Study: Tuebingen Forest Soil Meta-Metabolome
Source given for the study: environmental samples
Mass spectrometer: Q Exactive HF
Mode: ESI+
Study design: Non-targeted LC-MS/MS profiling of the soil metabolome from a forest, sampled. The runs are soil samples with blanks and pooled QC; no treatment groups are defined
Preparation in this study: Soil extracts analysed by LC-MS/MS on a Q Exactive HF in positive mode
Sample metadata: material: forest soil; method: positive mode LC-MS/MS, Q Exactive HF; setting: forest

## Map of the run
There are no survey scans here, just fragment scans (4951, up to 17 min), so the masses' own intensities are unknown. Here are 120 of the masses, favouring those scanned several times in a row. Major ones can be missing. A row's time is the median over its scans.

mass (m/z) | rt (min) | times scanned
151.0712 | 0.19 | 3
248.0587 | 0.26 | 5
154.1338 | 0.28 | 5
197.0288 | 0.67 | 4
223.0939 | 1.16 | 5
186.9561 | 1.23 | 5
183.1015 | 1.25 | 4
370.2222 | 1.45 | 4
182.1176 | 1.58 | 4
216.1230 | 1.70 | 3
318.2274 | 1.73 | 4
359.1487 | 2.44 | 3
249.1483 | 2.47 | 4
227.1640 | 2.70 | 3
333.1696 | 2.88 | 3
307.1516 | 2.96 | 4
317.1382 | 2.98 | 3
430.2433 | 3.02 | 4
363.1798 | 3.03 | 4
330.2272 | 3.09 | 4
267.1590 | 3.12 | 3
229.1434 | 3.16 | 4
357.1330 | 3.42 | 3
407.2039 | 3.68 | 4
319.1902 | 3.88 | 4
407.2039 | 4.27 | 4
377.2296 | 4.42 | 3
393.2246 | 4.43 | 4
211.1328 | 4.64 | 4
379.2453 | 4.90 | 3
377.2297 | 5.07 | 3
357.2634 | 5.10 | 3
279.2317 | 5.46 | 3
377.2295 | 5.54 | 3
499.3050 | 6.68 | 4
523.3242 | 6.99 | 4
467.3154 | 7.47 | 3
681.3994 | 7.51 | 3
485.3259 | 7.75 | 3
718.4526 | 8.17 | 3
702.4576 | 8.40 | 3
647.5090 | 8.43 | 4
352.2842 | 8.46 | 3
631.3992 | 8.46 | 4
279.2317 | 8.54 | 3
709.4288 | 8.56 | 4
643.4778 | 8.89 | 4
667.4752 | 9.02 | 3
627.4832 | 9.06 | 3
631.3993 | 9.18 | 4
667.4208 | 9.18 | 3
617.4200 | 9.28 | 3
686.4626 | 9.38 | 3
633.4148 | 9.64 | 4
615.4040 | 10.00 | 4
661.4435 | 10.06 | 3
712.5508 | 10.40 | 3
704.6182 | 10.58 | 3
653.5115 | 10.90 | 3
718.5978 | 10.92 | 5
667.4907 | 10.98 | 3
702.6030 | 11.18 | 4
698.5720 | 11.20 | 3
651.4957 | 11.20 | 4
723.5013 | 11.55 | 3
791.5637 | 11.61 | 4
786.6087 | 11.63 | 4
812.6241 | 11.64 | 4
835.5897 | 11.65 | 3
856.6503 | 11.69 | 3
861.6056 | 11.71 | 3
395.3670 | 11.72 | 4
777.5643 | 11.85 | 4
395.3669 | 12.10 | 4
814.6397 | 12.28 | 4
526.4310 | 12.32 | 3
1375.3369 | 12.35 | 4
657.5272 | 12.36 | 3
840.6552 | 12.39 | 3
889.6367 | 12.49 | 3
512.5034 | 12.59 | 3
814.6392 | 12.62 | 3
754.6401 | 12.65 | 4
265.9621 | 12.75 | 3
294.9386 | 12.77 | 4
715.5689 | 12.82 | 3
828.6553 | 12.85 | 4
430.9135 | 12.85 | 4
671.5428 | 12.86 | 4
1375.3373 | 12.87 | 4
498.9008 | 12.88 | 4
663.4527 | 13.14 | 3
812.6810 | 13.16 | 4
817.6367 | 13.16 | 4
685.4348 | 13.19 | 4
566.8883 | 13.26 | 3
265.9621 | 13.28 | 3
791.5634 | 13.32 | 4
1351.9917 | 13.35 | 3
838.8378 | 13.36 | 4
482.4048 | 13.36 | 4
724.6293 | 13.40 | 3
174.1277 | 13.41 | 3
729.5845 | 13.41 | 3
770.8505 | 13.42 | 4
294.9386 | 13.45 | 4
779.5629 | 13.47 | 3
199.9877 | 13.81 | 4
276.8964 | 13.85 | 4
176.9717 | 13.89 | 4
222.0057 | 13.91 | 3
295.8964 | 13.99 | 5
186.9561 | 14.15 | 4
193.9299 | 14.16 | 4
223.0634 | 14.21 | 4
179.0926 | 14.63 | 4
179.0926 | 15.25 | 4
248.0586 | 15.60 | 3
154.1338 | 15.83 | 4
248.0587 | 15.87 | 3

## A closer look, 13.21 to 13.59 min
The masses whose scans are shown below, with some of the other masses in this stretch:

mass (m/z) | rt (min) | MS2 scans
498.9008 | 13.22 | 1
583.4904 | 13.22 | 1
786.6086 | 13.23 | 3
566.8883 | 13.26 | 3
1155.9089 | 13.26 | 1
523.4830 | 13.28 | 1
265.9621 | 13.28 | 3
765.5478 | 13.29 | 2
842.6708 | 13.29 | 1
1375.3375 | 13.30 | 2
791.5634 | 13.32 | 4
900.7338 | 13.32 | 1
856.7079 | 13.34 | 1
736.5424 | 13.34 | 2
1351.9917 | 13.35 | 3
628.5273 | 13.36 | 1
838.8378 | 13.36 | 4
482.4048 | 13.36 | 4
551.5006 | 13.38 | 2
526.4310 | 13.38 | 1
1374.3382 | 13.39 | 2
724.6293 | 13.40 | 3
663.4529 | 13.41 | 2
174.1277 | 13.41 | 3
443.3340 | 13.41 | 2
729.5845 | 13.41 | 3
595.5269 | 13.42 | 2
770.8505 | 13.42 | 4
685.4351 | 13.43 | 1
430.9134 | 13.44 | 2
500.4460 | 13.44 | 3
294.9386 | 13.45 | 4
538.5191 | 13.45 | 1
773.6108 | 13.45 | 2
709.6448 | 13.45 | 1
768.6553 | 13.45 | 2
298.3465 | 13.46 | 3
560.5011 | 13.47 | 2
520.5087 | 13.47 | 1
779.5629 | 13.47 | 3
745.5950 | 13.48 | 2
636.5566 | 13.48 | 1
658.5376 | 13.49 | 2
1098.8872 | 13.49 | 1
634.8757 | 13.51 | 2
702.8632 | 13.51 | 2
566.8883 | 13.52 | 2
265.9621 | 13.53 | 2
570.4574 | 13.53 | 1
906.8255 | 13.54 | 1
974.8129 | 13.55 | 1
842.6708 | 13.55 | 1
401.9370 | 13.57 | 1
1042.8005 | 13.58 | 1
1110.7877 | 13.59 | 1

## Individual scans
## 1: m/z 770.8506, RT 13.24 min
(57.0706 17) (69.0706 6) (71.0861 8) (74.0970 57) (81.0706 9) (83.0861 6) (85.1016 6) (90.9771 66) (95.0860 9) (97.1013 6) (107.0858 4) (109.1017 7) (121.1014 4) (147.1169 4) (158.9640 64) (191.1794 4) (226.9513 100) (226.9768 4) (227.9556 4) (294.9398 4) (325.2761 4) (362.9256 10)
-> By mass alone: 109.1017 C8H13+, 97.1013 C7H13+, 95.0860 C7H11+, 85.1016 C6H13+, 83.0861 C6H11+, 74.0970 C4H12N+, 71.0861 C5H11+. Formula: undetermined. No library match.

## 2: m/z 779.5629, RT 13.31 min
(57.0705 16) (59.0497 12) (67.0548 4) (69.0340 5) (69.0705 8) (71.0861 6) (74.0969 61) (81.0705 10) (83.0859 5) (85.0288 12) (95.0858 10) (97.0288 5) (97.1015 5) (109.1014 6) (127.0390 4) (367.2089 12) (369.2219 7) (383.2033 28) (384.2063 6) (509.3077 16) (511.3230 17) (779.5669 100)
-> By mass alone: 127.0390 C6H7O3+, 109.1014 C8H13+, 97.1015 C7H13+, 97.0288 C5H5O2+, 95.0858 C7H11+, 85.0288 C4H5O2+, 83.0859 C6H11+, 74.0969 C4H12N+, 71.0861 C5H11+, 69.0340 C4H5O+, 67.0548 C5H7+. Formula: undetermined. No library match.

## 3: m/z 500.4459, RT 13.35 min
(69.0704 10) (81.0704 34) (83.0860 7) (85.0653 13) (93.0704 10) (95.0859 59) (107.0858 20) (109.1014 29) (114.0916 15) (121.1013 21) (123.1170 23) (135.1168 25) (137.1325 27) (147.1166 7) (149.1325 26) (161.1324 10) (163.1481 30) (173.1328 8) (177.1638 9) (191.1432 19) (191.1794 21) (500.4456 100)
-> C33H58NO2+; most likely C33H57NO2 as [M+H]+. No structure assigned.
Fragment ions: m/z 500.4456 C33H58NO2+ precursor; m/z 191.1794 C14H23+; m/z 191.1432 C13H19O+; m/z 177.1638 C13H21+; m/z 163.1481 C12H19+; m/z 161.1324 C12H17+; m/z 149.1325 C11H17+; m/z 137.1325 C10H17+; m/z 114.0916 C6H12NO+; m/z 109.1014 C8H13+; m/z 107.0858 C8H11+; m/z 95.0859 C7H11+; m/z 93.0704 C7H9+; m/z 85.0653 C5H9O+; m/z 83.0860 C6H11+; m/z 81.0704 C6H9+; m/z 69.0704 C5H9+

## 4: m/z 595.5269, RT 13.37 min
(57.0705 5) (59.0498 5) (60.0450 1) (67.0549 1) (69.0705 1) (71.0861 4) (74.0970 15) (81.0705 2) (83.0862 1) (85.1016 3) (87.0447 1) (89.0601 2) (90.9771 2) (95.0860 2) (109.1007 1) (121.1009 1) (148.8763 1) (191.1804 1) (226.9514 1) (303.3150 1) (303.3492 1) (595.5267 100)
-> By mass alone: 95.0860 C7H11+, 89.0601 C4H9O2+, 85.1016 C6H13+, 81.0705 C6H9+. Formula: undetermined. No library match.

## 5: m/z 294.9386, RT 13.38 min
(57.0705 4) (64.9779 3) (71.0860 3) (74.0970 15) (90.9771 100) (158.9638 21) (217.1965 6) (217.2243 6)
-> Reads as salt cluster ion.

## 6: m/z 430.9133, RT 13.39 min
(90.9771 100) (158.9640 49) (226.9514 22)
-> Reads as salt cluster ion.

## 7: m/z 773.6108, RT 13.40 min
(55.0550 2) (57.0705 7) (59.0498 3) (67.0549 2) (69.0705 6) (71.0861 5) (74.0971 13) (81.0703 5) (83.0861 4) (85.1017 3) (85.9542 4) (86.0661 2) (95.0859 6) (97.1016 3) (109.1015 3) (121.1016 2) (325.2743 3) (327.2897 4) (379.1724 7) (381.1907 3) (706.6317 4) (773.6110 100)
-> By mass alone: 109.1015 C8H13+, 97.1016 C7H13+, 95.0859 C7H11+, 85.1017 C6H13+, 83.0861 C6H11+, 81.0703 C6H9+. Formula: undetermined. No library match.

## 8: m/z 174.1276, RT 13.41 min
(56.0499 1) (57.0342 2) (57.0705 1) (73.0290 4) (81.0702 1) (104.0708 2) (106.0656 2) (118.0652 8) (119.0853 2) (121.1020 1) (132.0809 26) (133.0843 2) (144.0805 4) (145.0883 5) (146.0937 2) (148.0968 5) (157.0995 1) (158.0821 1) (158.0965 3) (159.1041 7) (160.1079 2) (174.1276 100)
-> Likely 2,2,4-Trimethyl-1,2-dihydroquinoline, CC1=CC(C)(C)Nc2ccccc21 (C12H15N, [M+H]+). Likely class: Quinolines and derivatives.
Fragment ions: m/z 174.1276 C12H16N+ precursor; m/z 159.1041 C11H13N+•; m/z 158.0965 C11H12N+ loss of CH4; m/z 144.0805 C10H10N+ loss of C2H6; m/z 132.0809 C9H10N+ loss of C3H6; m/z 119.0853 C9H11+ loss of C3H5N; m/z 118.0652 C8H8N+ loss of C4H8; m/z 106.0656 C7H8N+ loss of C5H8; m/z 81.0702 C6H9+ loss of C6H7N; m/z 57.0705 C4H9+ loss of C8H7N; m/z 56.0499 C3H6N+ loss of C9H10
Candidates for C12H15N [M+H]+, with the chance of each: 2,2,4-Trimethyl-1,2-dihydroquinoline, CC1=CC(C)(C)Nc2ccccc21: 0.83; something else: 0.17

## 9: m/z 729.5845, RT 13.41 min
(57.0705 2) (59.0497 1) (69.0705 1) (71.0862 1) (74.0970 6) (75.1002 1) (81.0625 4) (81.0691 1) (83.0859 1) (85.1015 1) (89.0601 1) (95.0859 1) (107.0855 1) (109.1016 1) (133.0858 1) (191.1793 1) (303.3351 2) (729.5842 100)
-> By mass alone: 109.1016 C8H13+, 107.0855 C8H11+, 95.0859 C7H11+, 89.0601 C4H9O2+, 85.1015 C6H13+, 83.0859 C6H11+. Commonly read as 89.0601 (polyethylene glycol unit), though other structures fit. Formula: undetermined. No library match.

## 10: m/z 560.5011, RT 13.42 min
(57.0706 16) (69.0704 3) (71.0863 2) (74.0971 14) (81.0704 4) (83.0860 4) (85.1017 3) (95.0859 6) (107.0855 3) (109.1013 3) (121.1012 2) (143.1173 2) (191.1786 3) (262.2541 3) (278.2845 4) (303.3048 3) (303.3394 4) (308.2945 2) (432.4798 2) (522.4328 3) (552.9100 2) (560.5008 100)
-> Likely the lipid Cer 34:1;O2 (C34H67NO3, [M+Na]+). This ion alone may not settle the call.
Fragment ions: m/z 560.5008 C34H67NNaO3+ precursor; m/z 308.2945 C20H38NO+; m/z 303.3048 C22H39+; m/z 278.2845 C19H36N+; m/z 262.2541 C18H32N+; m/z 109.1013 C8H13+; m/z 107.0855 C8H11+; m/z 95.0859 C7H11+; m/z 85.1017 C6H13+; m/z 83.0860 C6H11+; m/z 81.0704 C6H9+; m/z 74.0971 C4H12N+; m/z 71.0863 C5H11+; m/z 69.0704 C5H9+; m/z 57.0706 C4H9+

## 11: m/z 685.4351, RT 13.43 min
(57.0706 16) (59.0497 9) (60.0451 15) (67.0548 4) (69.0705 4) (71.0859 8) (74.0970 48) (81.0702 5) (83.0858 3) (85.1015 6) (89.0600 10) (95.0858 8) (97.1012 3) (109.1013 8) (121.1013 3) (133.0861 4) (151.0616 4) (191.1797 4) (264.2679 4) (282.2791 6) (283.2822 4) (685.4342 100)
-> The ion is C42H63NaO4P+. This ion alone may not settle the call.

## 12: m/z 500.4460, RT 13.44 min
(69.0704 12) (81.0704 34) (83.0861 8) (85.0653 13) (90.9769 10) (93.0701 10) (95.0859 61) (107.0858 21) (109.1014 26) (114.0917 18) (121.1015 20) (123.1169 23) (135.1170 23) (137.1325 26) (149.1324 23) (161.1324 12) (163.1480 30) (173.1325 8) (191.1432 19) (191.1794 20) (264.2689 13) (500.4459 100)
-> The ion is C33H58NO2+.
Fragment ions: m/z 500.4459 C33H58NO2+ precursor; m/z 264.2689 C18H34N+; m/z 191.1794 C14H23+; m/z 191.1432 C13H19O+; m/z 163.1480 C12H19+; m/z 161.1324 C12H17+; m/z 149.1324 C11H17+; m/z 137.1325 C10H17+; m/z 114.0917 C6H12NO+; m/z 109.1014 C8H13+; m/z 107.0858 C8H11+; m/z 95.0859 C7H11+; m/z 93.0701 C7H9+; m/z 85.0653 C5H9O+; m/z 83.0861 C6H11+; m/z 81.0704 C6H9+; m/z 69.0704 C5H9+

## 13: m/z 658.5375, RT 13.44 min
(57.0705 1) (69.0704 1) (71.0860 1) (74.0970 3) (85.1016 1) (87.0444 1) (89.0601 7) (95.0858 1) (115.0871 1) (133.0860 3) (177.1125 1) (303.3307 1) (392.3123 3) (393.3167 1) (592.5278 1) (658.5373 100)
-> By mass alone: 115.0871 C5H11N2O+, 95.0858 C7H11+, 89.0601 C4H9O2+, 87.0444 C4H7O2+, 85.1016 C6H13+, 74.0970 C4H12N+, 71.0860 C5H11+, 69.0704 C5H9+. Commonly read as 89.0601 (polyethylene glycol unit), though other structures fit. Formula: undetermined. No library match.

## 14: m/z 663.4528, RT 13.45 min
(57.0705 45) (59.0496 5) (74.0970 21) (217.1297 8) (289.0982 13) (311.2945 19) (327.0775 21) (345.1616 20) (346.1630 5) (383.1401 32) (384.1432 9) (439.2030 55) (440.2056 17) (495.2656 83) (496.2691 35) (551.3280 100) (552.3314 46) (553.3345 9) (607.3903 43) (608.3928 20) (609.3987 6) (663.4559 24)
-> Likely Tris(2,4-di-tert-butylphenyl)phosphate, CC(C)(C)c1ccc(OP(=O)(Oc2ccc(C(C)(C)C)cc2C(C)(C)C)Oc2ccc(C(C)(C)C)cc2C(C)(C)C)c(C(C)(C)C)c1 (C42H63O4P, [M+H]+). Likely class: Organic phosphoric acids and derivatives.
Fragment ions: m/z 663.4559 C42H64O4P+ precursor; m/z 607.3903 C38H56O4P+ loss of C4H8; m/z 551.3280 C34H48O4P+ loss of C8H16; m/z 495.2656 C30H40O4P+ loss of C12H24; m/z 439.2030 C26H32O4P+; m/z 383.1401 C22H24O4P+; m/z 345.1616 C20H26O3P+; m/z 327.0775 C18H16O4P+; m/z 289.0982 C16H18O3P+; m/z 59.0496 C3H7O+; m/z 57.0705 C4H9+ from *C(C)(C)C
Candidates for C42H63O4P [M+H]+, with the chance of each: Tris(2,4-di-tert-butylphenyl)phosphate, CC(C)(C)c1ccc(OP(=O)(Oc2ccc(C(C)(C)C)cc2C(C)(C)C)Oc2ccc(C(C)(C)C)cc2C(C)(C)C)c(C(C)(C)C)c1: 0.80; something else: 0.20

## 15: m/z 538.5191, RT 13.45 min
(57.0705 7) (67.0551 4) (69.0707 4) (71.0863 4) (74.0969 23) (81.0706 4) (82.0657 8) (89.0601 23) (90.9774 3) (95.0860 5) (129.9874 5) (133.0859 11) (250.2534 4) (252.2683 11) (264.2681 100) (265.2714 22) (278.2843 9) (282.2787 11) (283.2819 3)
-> Elutes with scan 10, and together they fit one molecule, C34H67NO3, as [M+Na]+ there and [M+H]+ here. [M+H]+ of Cer 18:1;O2/16:0, C34H67NO3 (rule-based lipid annotation). Double-bond positions are not determined.
Fragment ions: m/z 282.2787 C18H36NO+; m/z 278.2843 C19H36N+; m/z 264.2681 C18H34N+; m/z 252.2683 C17H34N+; m/z 250.2534 C17H32N+; m/z 95.0860 C7H11+; m/z 82.0657 C5H8N+; m/z 74.0969 C4H12N+; m/z 57.0705 C4H9+

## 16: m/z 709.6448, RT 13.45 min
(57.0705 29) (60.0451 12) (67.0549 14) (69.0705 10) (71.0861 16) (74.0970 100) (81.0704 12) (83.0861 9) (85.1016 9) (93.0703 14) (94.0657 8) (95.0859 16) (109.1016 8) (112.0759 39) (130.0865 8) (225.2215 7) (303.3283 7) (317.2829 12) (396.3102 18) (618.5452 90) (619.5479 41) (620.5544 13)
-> By mass alone: 130.0865 C6H12NO2+, 112.0759 C6H10NO+, 109.1016 C8H13+, 95.0859 C7H11+, 94.0657 C6H8N+, 93.0703 C7H9+, 85.1016 C6H13+, 83.0861 C6H11+, 81.0704 C6H9+, 74.0970 C4H12N+. Formula: undetermined. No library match.

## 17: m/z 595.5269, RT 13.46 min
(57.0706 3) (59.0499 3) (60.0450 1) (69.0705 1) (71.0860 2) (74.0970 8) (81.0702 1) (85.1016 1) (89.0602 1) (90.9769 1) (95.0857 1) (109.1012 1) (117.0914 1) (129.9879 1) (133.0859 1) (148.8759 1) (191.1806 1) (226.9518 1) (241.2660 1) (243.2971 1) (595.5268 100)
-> By mass alone: 117.0914 C6H13O2+, 109.1012 C8H13+, 95.0857 C7H11+, 89.0602 C4H9O2+, 85.1016 C6H13+, 81.0702 C6H9+, 74.0970 C4H12N+, 71.0860 C5H11+. Formula: undetermined. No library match.

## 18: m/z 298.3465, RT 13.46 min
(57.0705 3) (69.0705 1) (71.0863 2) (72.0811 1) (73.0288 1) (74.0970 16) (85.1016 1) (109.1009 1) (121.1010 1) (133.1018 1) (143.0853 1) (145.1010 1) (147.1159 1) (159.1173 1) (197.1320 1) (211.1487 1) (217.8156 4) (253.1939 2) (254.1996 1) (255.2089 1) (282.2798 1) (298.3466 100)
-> The ion is C20H44N+.
Fragment ions: m/z 298.3466 C20H44N+ precursor; m/z 85.1016 C6H13+; m/z 74.0970 C4H12N+; m/z 72.0811 C4H10N+; m/z 71.0863 C5H11+; m/z 69.0705 C5H9+; m/z 57.0705 C4H9+

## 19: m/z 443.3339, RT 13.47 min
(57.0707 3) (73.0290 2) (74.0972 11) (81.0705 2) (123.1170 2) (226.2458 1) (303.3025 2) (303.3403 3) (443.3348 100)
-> The ion is C23H48NaO6+. This ion alone may not settle the call.

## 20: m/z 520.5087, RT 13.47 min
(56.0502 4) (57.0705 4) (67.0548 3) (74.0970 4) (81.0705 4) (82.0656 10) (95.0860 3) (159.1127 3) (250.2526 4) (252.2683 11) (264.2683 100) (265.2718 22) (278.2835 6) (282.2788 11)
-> Fragments are those of a ceramide. Mass fits Cer 18:1;O2/16:0, C34H67NO3, as [M+H-H2O]+. Double-bond positions are not determined.
Fragment ions: m/z 282.2788 C18H36NO+; m/z 264.2683 C18H34N+; m/z 252.2683 C17H34N+; m/z 82.0656 C5H8N+; m/z 74.0970 C4H12N+

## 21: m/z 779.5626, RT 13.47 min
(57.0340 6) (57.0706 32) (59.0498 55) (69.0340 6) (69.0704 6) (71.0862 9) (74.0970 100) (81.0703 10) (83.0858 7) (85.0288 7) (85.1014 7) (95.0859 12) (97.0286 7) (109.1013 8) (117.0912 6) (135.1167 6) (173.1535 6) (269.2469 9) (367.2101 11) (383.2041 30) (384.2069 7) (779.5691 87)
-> By mass alone: 173.1535 C10H21O2+, 117.0912 C6H13O2+, 109.1013 C8H13+, 97.0286 C5H5O2+, 95.0859 C7H11+, 85.1014 C6H13+, 85.0288 C4H5O2+, 83.0858 C6H11+, 81.0703 C6H9+, 69.0704 C5H9+, 69.0340 C4H5O+, 57.0340 C3H5O+. Formula: undetermined. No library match.

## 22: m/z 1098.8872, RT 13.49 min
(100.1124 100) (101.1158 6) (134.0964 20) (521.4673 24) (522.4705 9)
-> By mass alone: 134.0964 C9H12N+, 100.1124 C6H14N+. Formula: undetermined. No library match.

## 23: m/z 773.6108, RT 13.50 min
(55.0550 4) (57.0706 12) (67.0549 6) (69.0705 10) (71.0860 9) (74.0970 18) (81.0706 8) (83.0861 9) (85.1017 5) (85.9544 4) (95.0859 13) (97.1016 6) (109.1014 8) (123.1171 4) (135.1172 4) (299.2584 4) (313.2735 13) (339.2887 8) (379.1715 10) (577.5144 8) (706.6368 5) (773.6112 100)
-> By mass alone: 109.1014 C8H13+, 97.1016 C7H13+, 95.0859 C7H11+, 85.1017 C6H13+, 71.0860 C5H11+. Formula: undetermined. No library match.

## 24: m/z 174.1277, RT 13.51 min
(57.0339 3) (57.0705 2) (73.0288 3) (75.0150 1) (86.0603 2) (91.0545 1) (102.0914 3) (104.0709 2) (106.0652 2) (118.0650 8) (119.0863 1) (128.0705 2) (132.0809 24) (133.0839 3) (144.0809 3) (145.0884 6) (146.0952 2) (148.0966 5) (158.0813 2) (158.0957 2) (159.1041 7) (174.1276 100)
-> C12H16N+; most likely C12H15N as [M+H]+. No structure assigned.
Fragment ions: m/z 174.1276 C12H16N+ precursor; m/z 159.1041 C11H13N+•; m/z 158.0957 C11H12N+ loss of CH4; m/z 144.0809 C10H10N+ loss of C2H6; m/z 132.0809 C9H10N+ loss of C3H6; m/z 119.0863 C9H11+ loss of C3H5N; m/z 118.0650 C8H8N+ loss of C4H8; m/z 106.0652 C7H8N+ loss of C5H8; m/z 91.0545 C7H7+ loss of C5H9N; m/z 57.0705 C4H9+ loss of C8H7N
Candidates for C12H15N [M+H]+, with the chance of each: 2,2,4-Trimethyl-1,2-dihydroquinoline, CC1=CC(C)(C)Nc2ccccc21: 0.39; something else: 0.61

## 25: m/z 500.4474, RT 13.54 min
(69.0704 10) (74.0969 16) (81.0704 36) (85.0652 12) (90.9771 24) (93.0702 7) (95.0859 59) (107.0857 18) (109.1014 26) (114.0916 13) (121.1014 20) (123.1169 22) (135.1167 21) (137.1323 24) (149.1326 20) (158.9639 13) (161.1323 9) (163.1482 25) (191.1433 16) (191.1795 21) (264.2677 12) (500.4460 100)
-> C33H58NO2+; most likely C33H57NO2 as [M+H]+. No structure assigned.
Fragment ions: m/z 500.4460 C33H58NO2+ precursor; m/z 191.1795 C14H23+; m/z 191.1433 C13H19O+; m/z 163.1482 C12H19+; m/z 161.1323 C12H17+; m/z 149.1326 C11H17+; m/z 137.1323 C10H17+; m/z 114.0916 C6H12NO+; m/z 109.1014 C8H13+; m/z 107.0857 C8H11+; m/z 95.0859 C7H11+; m/z 93.0702 C7H9+; m/z 85.0652 C5H9O+; m/z 81.0704 C6H9+; m/z 74.0969 C4H12N+; m/z 69.0704 C5H9+

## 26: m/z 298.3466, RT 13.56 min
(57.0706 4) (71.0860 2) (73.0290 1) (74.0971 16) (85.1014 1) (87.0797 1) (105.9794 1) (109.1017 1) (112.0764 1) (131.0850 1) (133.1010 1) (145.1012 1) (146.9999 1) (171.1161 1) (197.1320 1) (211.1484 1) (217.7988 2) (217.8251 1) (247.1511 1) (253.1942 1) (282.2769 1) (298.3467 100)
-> The ion is C20H44N+.
Fragment ions: m/z 298.3467 C20H44N+ precursor; m/z 85.1014 C6H13+; m/z 74.0971 C4H12N+; m/z 71.0860 C5H11+; m/z 57.0706 C4H9+

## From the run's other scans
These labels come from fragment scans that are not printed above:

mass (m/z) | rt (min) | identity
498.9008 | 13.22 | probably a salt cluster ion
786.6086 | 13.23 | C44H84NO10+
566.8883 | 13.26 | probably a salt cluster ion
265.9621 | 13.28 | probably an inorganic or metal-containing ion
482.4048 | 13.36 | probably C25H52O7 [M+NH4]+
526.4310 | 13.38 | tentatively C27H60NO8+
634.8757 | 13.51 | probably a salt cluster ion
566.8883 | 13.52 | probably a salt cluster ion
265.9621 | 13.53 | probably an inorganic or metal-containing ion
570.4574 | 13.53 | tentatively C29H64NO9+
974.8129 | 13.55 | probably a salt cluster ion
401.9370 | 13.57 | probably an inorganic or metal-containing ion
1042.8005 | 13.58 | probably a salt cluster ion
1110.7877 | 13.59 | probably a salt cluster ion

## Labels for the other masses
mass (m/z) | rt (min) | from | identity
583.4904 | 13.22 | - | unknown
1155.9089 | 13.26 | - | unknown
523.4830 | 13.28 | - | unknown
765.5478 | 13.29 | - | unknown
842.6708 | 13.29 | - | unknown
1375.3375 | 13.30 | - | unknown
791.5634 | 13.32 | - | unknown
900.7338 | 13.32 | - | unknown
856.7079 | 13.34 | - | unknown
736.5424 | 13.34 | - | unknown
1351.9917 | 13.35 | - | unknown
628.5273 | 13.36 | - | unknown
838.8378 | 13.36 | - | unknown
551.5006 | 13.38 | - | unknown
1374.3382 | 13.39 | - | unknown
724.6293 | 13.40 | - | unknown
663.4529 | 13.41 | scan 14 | likely Tris(2,4-di-tert-butylphenyl)phosphate, C42H63O4P [M+H]+, usually a lab contaminant
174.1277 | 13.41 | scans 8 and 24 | likely 2,2,4-Trimethyl-1,2-dihydroquinoline, C12H15N [M+H]+, usually a lab contaminant
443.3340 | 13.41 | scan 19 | probably C23H48NaO6+
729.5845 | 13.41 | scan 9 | unknown
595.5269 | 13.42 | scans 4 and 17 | unknown
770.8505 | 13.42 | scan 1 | unknown
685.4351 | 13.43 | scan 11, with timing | probably [M+Na]+ of the molecule that gives 663.4529 (likely Tris(2,4-di-tert-butylphenyl)phosphate), usually a lab contaminant
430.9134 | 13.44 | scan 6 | probably a salt cluster ion
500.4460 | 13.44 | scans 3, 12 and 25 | probably C33H57NO2 [M+H]+
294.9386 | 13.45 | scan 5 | probably a salt cluster ion
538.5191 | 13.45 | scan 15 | Cer 18:1;O2/16:0, C34H67NO3 [M+H]+
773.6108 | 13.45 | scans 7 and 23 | unknown
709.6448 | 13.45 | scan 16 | unknown
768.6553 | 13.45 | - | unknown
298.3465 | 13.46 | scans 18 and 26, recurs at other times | C20H44N+ (perhaps background, or a peak's tail)
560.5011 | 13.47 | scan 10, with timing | probably [M+Na]+ of the molecule that gives 538.5191 (Cer 18:1;O2/16:0)
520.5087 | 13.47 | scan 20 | Cer 18:1;O2/16:0, C34H67NO3 [M+H-H2O]+
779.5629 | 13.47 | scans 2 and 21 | unknown
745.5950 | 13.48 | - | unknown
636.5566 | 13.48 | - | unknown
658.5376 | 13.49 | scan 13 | unknown
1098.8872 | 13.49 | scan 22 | unknown
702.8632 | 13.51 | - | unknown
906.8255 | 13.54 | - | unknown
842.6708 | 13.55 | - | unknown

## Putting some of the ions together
- At 13.41 min, 2 masses probably come from one molecule, likely Tris(2,4-di-tert-butylphenyl)phosphate (C42H63O4P), usually a lab contaminant: 663.4529 [M+H]+ and 685.4351 [M+Na]+.
- At 13.45 min, 2 masses probably come from one molecule, Cer 18:1;O2/16:0 (C34H67NO3): 538.5191 [M+H]+ and 560.5011 [M+Na]+.